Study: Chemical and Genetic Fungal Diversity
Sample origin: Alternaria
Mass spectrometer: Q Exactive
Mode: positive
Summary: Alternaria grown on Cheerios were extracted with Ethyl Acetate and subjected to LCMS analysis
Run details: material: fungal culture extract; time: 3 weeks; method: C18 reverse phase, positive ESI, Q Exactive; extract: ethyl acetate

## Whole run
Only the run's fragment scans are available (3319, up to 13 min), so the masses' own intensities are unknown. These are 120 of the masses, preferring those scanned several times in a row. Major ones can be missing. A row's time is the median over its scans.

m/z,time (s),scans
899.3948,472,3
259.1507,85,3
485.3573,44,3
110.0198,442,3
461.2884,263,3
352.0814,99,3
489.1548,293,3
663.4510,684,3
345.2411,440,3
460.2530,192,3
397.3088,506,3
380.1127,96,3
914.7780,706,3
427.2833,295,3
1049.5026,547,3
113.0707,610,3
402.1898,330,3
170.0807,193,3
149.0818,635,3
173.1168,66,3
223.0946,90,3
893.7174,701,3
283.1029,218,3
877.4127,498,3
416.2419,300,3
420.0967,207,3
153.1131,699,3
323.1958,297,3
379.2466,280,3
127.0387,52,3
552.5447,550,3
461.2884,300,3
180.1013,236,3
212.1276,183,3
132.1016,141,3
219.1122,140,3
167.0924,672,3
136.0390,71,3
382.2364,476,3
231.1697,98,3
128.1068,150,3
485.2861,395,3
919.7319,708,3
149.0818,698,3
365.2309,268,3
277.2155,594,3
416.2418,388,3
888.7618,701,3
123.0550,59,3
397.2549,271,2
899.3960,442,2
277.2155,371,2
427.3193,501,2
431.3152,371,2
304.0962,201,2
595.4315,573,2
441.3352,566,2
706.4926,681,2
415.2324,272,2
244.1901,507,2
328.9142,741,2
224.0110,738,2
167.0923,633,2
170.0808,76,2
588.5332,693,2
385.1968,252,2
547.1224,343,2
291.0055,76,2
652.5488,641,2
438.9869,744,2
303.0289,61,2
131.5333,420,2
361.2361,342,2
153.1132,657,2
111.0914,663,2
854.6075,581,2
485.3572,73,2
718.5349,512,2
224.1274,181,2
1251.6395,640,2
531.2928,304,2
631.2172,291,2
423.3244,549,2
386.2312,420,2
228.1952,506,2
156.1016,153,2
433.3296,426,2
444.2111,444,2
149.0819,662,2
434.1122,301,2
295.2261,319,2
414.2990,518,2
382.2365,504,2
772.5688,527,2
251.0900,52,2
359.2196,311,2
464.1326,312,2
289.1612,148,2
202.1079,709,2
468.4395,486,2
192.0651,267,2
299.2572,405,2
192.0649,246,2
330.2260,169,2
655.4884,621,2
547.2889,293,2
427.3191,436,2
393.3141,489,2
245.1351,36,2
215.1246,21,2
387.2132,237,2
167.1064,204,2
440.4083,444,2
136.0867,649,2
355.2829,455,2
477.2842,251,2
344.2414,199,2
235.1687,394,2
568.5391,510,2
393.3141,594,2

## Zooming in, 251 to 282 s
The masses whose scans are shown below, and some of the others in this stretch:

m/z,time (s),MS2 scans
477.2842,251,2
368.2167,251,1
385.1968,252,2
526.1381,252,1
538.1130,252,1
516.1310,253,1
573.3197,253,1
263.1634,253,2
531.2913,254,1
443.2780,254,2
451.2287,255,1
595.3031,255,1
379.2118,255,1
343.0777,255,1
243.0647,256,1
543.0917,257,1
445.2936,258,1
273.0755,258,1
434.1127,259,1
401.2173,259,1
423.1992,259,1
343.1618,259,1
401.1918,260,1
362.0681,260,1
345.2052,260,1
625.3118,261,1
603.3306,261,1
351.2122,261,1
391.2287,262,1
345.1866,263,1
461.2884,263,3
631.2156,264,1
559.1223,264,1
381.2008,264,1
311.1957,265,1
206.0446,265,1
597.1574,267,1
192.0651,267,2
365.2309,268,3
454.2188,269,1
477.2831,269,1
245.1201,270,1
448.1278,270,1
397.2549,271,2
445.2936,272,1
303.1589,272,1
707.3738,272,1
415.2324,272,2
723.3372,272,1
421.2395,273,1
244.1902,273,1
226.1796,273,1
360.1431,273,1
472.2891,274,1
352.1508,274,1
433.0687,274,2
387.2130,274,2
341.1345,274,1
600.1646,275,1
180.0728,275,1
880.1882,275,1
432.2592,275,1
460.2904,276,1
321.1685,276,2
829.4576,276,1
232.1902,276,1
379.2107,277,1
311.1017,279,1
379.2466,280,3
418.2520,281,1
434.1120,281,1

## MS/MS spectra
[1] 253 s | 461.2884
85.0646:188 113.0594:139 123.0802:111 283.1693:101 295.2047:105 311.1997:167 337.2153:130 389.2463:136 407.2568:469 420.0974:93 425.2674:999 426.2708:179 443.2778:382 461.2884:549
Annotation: Likely formula C27H40O6 ([M+H]+, ion C27H41O6+). Likely class: Steroids and steroid derivatives.
Peak assignments: 461.2884 C27H41O6+ (precursor); 443.2778 C27H39O5+ loss of H2O; 425.2674 C27H37O4+ loss of 2 H2O; 407.2568 C27H35O3+ loss of 3 H2O; 389.2463 C27H33O2+; 311.1997 C21H27O2+; 295.2047 C21H27O+; 283.1693 C19H23O2+; 123.0802 C8H11O+; 113.0594 C6H9O2+; 85.0646 C5H9O+

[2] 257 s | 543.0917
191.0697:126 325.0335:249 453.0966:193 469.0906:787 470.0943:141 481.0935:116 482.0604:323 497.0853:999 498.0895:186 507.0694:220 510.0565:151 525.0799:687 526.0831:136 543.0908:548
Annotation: Likely formula C29H18O11 ([M+H]+, ion C29H19O11+).
Peak assignments: 543.0908 C29H19O11+ (precursor); 525.0799 C29H17O10+ loss of H2O; 507.0694 C29H15O9+ loss of 2 H2O; 497.0853 C28H17O9+ loss of CH2O2; 482.0604 C27H14O9+•; 469.0906 C27H17O8+ loss of C2H2O3; 453.0966 C27H17O7+ loss of C2H2O4; 325.0335 C17H9O7+

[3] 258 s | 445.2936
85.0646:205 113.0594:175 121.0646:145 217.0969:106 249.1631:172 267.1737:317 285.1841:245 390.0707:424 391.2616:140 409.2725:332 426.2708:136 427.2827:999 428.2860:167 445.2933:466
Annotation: Likely formula C27H40O5 ([M+H]+, ion C27H41O5+).
Peak assignments: 445.2933 C27H41O5+ (precursor); 427.2827 C27H39O4+ loss of H2O; 409.2725 C27H37O3+ loss of 2 H2O; 391.2616 C27H35O2+ loss of 3 H2O; 285.1841 C19H25O2+; 267.1737 C19H23O+; 121.0646 C8H9O+; 113.0594 C6H9O2+; 85.0646 C5H9O+

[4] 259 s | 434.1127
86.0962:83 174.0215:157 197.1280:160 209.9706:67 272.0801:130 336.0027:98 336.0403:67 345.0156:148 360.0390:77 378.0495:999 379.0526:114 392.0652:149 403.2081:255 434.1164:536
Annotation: Neutral losses: C3H6 to 392.0652, C4H8 to 378.0495. By mass alone: 86.0962 C5H12N+. Formula: undetermined. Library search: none.

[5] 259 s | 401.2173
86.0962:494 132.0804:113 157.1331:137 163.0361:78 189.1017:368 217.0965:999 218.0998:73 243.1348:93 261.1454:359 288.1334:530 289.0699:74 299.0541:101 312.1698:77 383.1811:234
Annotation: Tentatively CC(C)CC1NC(=O)C(C)NC(=O)CNC(=O)C(=Cc2ccccc2)N(C)C1=O or a related isomer (C21H28N4O4, [M+H]+).
Structure candidates for C21H28N4O4 [M+H]+, most likely first: CC(C)CC1NC(=O)C(C)NC(=O)CNC(=O)C(=Cc2ccccc2)N(C)C1=O (0.22); CCC(C)C1NC(=O)C(C)NC(=O)CNC(=O)C(=Cc2ccccc2)N(C)C1=O (in silico) (0.03); none of these (0.75)
Peak assignments: 312.1698 C18H22N3O2+ loss of C3H7NO2; 288.1334 C15H18N3O3+; 217.0965 C12H13N2O2+; 189.1017 C11H13N2O+; 157.1331 C8H17N2O+; 132.0804 C9H10N+; 86.0962 C5H12N+

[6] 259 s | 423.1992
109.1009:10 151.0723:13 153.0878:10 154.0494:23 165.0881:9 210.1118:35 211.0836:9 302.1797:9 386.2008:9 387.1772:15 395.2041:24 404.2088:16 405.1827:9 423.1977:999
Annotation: Elutes with scan 5, and the two masses fit one molecule, C21H28N4O4, as [M+H]+ there and [M+Na]+ here. So this ion is probably C21H28N4NaO4+.
Peak assignments: 423.1977 C21H28N4NaO4+ (precursor); 395.2041 C20H28N4NaO3+ loss of CO; 211.0836 C11H12N2NaO+; 210.1118 C11H16NO3+; 165.0881 C8H14NaO2+; 154.0494 C7H8NO3+; 153.0878 C7H14NaO2+; 151.0723 C7H12NaO2+; 109.1009 C8H13+

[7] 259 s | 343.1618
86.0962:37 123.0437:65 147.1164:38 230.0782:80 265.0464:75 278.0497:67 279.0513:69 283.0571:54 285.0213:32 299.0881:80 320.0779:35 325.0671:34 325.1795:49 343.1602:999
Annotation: Likely formula C17H24N2O4 ([M+Na]+, ion C17H24N2NaO4+).

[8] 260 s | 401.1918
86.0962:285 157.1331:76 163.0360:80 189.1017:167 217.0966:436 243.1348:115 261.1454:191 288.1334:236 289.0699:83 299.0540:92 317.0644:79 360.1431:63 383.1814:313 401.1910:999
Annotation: Neutral losses: H2O to 383.1814. Formula candidates: C19H25N6O4+ 0.64. Top candidate: [M+H]+ of C19H24N6O4. Under C19H25N6O4+: peaks explained: 383.1814 C19H23N6O3+, 288.1334 C15H18N3O3+, 261.1454 C12H17N6O+, 243.1348 C12H15N6+, 217.0966 C12H13N2O2+, 189.1017 C11H13N2O+, 157.1331 C8H17N2O+, 86.0962 C5H12N+. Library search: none.

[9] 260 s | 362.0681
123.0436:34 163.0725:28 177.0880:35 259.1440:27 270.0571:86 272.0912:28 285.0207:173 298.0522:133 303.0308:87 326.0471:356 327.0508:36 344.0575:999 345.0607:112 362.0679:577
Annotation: Likely formula C17H15NO6S ([M+H]+, ion C17H16NO6S+).
Peak assignments: 362.0679 C17H16NO6S+ (precursor); 344.0575 C17H14NO5S+ loss of H2O; 326.0471 C17H12NO4S+ loss of 2 H2O; 303.0308 C15H11O5S+ loss of C2H5NO; 298.0522 C16H12NO3S+ loss of CH2O2 + H2O; 285.0207 C15H9O4S+ loss of C2H7NO2; 270.0571 C15H12NO2S+ loss of C2H4O4

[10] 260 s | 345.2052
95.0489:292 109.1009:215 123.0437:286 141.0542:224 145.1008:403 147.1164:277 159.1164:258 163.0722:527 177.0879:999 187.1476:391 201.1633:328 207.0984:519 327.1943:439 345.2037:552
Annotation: Ion formula C21H29O4+; adduct and structure open.
Peak assignments: 345.2037 C21H29O4+ (precursor); 327.1943 C21H27O3+ loss of H2O; 201.1633 C15H21+; 187.1476 C14H19+; 159.1164 C12H15+; 147.1164 C11H15+; 145.1008 C11H13+; 141.0542 C7H9O3+; 123.0437 C7H7O2+; 109.1009 C8H13+; 95.0489 C6H7O+

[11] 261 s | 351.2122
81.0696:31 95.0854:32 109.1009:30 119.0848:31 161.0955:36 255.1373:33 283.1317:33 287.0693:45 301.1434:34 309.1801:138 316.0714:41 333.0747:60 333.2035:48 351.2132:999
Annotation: Ion formula probably C18H32NaO5+. A better scan would help confirm this.

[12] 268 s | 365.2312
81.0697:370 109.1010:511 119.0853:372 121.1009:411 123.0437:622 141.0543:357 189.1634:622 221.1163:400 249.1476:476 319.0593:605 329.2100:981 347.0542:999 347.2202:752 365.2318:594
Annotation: Likely formula C21H32O5 ([M+H]+, ion C21H33O5+).
Peak assignments: 365.2318 C21H33O5+ (precursor); 347.2202 C21H31O4+ loss of H2O; 329.2100 C21H29O3+ loss of 2 H2O; 249.1476 C15H21O3+; 221.1163 C13H17O3+; 189.1634 C14H21+; 141.0543 C7H9O3+; 123.0437 C7H7O2+; 121.1009 C9H13+; 119.0853 C9H11+; 109.1010 C8H13+; 81.0697 C6H9+

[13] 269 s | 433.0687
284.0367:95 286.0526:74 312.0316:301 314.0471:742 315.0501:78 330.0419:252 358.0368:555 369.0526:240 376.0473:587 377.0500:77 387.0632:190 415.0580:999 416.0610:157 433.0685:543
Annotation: Probably not a sample metabolite as such: iron adduct ion, FeC18H21N2O7+.

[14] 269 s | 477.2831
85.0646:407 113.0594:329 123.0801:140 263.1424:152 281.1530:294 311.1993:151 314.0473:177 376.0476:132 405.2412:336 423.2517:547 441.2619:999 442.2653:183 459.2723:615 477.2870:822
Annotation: Neutral losses: H2O to 459.2723, 2 H2O to 441.2619, 3 H2O to 423.2517. By mass alone: 123.0801 C8H11O+, 113.0594 C6H9O2+, 85.0646 C5H9O+. Formula: undetermined. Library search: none.

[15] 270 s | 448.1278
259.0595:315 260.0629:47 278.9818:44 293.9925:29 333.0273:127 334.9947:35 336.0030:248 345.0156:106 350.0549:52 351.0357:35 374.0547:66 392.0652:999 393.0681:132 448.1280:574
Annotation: Neutral losses: C4H8 to 392.0652. Formula candidates: C18H28NO8P2+ 0.36. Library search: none.

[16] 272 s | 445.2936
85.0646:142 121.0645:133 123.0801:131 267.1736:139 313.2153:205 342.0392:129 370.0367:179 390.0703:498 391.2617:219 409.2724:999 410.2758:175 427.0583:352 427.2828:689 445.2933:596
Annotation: Likely formula C27H40O5 ([M+H]+, ion C27H41O5+).
Peak assignments: 445.2933 C27H41O5+ (precursor); 427.2828 C27H39O4+ loss of H2O; 409.2724 C27H37O3+ loss of 2 H2O; 391.2617 C27H35O2+ loss of 3 H2O; 313.2153 C21H29O2+; 267.1736 C19H23O+; 123.0801 C8H11O+; 121.0645 C8H9O+; 85.0646 C5H9O+

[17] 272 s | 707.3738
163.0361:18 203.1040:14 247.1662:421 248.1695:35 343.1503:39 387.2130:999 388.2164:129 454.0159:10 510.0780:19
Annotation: Formula candidates: C39H56NaO10+ 0.48. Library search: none.

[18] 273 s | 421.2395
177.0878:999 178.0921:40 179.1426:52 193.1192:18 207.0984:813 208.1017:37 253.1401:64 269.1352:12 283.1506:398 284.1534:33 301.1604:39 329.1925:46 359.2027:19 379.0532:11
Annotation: Likely COCOCN(COC)c1nc(N(COC)COC)nc(N(COC)COC)n1 (C16H32N6O7, [M+H]+).
Structure candidates for C16H32N6O7 [M+H]+, most likely first: COCOCN(COC)c1nc(N(COC)COC)nc(N(COC)COC)n1 (0.76); none of these (0.24)
Peak assignments: 329.1925 C13H25N6O4+ loss of C3H8O3; 207.0984 C8H11N6O+; 179.1426 C12H19O+; 177.0878 C7H9N6+

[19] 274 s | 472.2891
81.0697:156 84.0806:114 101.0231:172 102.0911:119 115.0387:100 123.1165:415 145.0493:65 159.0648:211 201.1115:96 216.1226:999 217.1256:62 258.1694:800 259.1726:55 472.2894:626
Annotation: Ion formula probably C24H42NO8+. A better scan would help confirm this.
Peak assignments: 472.2894 C24H42NO8+ (precursor); 258.1694 C13H24NO4+; 216.1226 C10H18NO4+; 201.1115 C10H17O4+; 159.0648 C7H11O4+; 145.0493 C6H9O4+; 123.1165 C9H15+; 115.0387 C5H7O3+; 102.0911 C5H12NO+; 101.0231 C4H5O3+; 84.0806 C5H10N+; 81.0697 C6H9+

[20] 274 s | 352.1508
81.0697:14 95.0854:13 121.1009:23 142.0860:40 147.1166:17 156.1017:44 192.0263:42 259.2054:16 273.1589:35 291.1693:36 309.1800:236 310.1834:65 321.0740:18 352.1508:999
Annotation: Ion formula probably C19H23NNaO4+.

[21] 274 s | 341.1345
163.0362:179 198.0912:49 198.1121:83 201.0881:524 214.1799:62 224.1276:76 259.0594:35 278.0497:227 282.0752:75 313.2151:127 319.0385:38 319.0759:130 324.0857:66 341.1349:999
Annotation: Formula: undetermined. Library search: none.

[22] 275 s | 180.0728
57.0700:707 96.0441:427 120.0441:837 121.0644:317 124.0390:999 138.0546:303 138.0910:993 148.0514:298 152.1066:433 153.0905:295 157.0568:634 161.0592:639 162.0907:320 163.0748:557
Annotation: By mass alone: 96.0441 C5H6NO+, 57.0700 C4H9+. Formula: undetermined. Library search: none.

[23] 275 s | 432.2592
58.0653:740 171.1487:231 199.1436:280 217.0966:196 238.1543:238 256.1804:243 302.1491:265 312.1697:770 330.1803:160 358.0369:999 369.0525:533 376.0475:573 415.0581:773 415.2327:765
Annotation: Ion formula C22H34N5O4+; adduct and structure open.
Peak assignments: 415.2327 C22H31N4O4+ loss of NH3; 330.1803 C18H24N3O3+; 312.1697 C18H22N3O2+; 302.1491 C16H20N3O3+; 256.1804 C16H22N3+; 238.1543 C12H20N3O2+; 217.0966 C12H13N2O2+; 199.1436 C10H19N2O2+; 171.1487 C9H19N2O+; 58.0653 C3H8N+

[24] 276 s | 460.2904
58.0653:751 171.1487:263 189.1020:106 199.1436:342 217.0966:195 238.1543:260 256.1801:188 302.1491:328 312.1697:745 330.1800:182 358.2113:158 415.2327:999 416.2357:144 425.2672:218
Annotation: Neutral losses: C2H7N to 415.2327. By mass alone: 171.1487 C9H19N2O+, 58.0653 C3H8N+. Formula candidates: C24H38N5O4+ 0.16. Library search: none.

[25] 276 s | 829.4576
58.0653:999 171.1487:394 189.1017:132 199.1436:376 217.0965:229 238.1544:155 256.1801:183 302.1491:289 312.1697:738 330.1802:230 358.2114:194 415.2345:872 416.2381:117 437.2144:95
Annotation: Ion formula probably C44H61N8O8+.
Peak assignments: 358.2114 C20H28N3O3+; 330.1802 C18H24N3O3+; 312.1697 C18H22N3O2+; 302.1491 C16H20N3O3+; 256.1801 C16H22N3+; 238.1544 C12H20N3O2+; 217.0965 C12H13N2O2+; 199.1436 C10H19N2O2+; 189.1017 C11H13N2O+; 171.1487 C9H19N2O+; 58.0653 C3H8N+

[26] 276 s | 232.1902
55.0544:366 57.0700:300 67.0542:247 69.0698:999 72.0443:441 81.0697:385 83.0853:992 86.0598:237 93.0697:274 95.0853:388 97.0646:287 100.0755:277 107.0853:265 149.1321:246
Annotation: Likely formula C12H25NO3 ([M+H]+, ion C12H26NO3+).
Peak assignments: 149.1321 C11H17+; 107.0853 C8H11+; 100.0755 C5H10NO+; 97.0646 C6H9O+; 95.0853 C7H11+; 93.0697 C7H9+; 86.0598 C4H8NO+; 83.0853 C6H11+; 81.0697 C6H9+; 72.0443 C3H6NO+; 69.0698 C5H9+; 67.0542 C5H7+; 57.0700 C4H9+; 55.0544 C4H7+

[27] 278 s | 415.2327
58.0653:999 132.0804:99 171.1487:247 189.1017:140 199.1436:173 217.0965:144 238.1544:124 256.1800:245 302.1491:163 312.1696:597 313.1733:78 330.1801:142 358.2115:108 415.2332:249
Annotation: Level 2: Tentoxin | C22H30N4O4 | [M+H]+ | CC(C)CC1NC(=O)C(C)N(C)C(=O)CNC(=O)C(=Cc2ccccc2)N(C)C1=O Isomers are not excluded.
Peak assignments: 415.2332 C22H31N4O4+ (precursor); 358.2115 C20H28N3O3+ loss of C2H3NO; 330.1801 C18H24N3O3+ loss of C4H7NO; 312.1696 C18H22N3O2+; 302.1491 C16H20N3O3+; 256.1800 C16H22N3+; 238.1544 C12H20N3O2+; 217.0965 C12H13N2O2+; 199.1436 C10H19N2O2+; 189.1017 C11H13N2O+; 171.1487 C9H19N2O+; 132.0804 C9H10N+; 58.0653 C3H8N+

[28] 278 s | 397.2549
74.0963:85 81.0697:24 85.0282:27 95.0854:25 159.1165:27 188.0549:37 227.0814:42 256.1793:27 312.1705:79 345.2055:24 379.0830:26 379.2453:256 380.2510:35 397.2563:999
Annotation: Likely formula C20H38O6 ([M+Na]+, ion C20H38NaO6+).

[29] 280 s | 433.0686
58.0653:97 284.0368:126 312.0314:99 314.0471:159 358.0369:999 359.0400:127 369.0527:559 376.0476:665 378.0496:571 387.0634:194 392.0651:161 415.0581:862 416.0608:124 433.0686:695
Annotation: Ion formula probably C19H17N2O8S+. A better scan would help confirm this.
Peak assignments: 433.0686 C19H17N2O8S+ (precursor); 415.0581 C19H15N2O7S+ loss of H2O; 392.0651 C17H16N2O7S+•; 387.0634 C18H15N2O6S+ loss of CH2O2; 378.0496 C16H14N2O7S+•; 376.0476 C17H14NO7S+ loss of C2H3NO; 369.0527 C18H13N2O5S+ loss of CH2O2 + H2O; 358.0369 C17H12NO6S+ loss of C2H5NO2; 314.0471 C16H12NO4S+; 312.0314 C16H10NO4S+; 284.0368 C15H10NO3S+; 58.0653 C3H8N+

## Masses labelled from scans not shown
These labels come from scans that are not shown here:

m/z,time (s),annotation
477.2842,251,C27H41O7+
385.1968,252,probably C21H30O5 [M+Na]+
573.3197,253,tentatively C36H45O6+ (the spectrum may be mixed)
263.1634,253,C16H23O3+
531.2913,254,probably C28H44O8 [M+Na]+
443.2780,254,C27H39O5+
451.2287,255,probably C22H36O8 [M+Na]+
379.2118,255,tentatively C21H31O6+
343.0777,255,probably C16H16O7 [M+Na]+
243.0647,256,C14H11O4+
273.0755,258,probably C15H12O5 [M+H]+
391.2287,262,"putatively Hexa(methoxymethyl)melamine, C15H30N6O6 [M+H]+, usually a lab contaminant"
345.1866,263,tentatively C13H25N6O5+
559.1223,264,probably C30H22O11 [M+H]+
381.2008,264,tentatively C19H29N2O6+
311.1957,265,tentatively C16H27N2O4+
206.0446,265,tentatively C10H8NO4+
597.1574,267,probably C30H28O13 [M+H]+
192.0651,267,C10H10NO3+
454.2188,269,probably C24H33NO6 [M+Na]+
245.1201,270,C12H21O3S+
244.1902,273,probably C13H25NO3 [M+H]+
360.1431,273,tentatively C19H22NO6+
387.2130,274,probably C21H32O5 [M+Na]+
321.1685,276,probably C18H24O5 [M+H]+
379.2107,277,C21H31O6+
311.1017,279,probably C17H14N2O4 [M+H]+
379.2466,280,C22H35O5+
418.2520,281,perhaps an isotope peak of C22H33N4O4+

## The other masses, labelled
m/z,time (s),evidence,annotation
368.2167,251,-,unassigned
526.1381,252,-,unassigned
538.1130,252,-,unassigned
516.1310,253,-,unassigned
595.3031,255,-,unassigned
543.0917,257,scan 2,probably C29H18O11 [M+H]+
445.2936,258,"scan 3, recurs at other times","probably C27H40O5 [M+H]+ (perhaps background, or a peak's tail)"
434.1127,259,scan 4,unassigned
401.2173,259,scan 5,"tentatively CC(C)CC1NC(=O)C(C)NC(=O)CNC(=O)C(=Cc2ccccc2)N(C)C1=O or an isomer, C21H28N4O4 [M+H]+"
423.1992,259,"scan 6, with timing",probably [M+Na]+ of the molecule that gives 401.2173 (C21H28N4O4)
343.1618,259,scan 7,probably C17H24N2O4 [M+Na]+
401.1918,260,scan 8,unassigned
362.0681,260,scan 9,probably C17H15NO6S [M+H]+
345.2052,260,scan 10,C21H29O4+
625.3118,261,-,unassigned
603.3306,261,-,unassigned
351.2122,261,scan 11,tentatively C18H32NaO5+
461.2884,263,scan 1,probably C27H40O6 [M+H]+
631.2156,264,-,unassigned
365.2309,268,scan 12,probably C21H32O5 [M+H]+
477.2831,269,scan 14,unassigned
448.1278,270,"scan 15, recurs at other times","unassigned (perhaps background, or a peak's tail)"
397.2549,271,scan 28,probably C20H38O6 [M+Na]+
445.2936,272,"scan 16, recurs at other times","probably C27H40O5 [M+H]+ (perhaps background, or a peak's tail)"
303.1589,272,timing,probably [M+H-H2O]+ of the molecule that gives 321.1685 (C18H24O5)
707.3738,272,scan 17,unassigned
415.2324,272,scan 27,"putatively Tentoxin or an isomer, C22H30N4O4 [M+H]+"
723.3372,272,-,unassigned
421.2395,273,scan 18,"likely COCOCN(COC)c1nc(N(COC)COC)nc(N(COC)COC)n1, C16H32N6O7 [M+H]+, usually a lab contaminant"
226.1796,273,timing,probably [M+H-H2O]+ of the molecule that gives 244.1902 (C13H25NO3)
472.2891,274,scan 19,tentatively C24H42NO8+
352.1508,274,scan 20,tentatively C19H23NNaO4+
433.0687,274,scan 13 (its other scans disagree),probably an iron adduct ion
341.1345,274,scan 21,unassigned
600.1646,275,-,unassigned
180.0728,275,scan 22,unassigned
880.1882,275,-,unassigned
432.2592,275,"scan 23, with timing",probably [M+NH4]+ of the molecule that gives 415.2324 (putatively Tentoxin or an isomer)
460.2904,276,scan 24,unassigned
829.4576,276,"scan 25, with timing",probably [2M+H]+ of the molecule that gives 415.2324 (putatively Tentoxin or an isomer)
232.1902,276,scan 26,probably C12H25NO3 [M+H]+
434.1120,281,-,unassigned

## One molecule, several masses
- At 259 s, 2 masses probably come from one molecule, tentatively CC(C)CC1NC(=O)C(C)NC(=O)CNC(=O)C(=Cc2ccccc2)N(C)C1=O or an isomer (C21H28N4O4): 401.2173 [M+H]+ and 423.1992 [M+Na]+.
- At 272 s, 3 masses probably come from one molecule, putatively Tentoxin or an isomer (C22H30N4O4): 415.2324 [M+H]+, 432.2592 [M+NH4]+ and 829.4576 [2M+H]+.
- At 273 s, 2 masses probably come from one molecule, C13H25NO3: 244.1902 [M+H]+ and 226.1796 [M+H-H2O]+.
- At 276 s, 2 masses probably come from one molecule, C18H24O5: 321.1685 [M+H]+ and 303.1589 [M+H-H2O]+.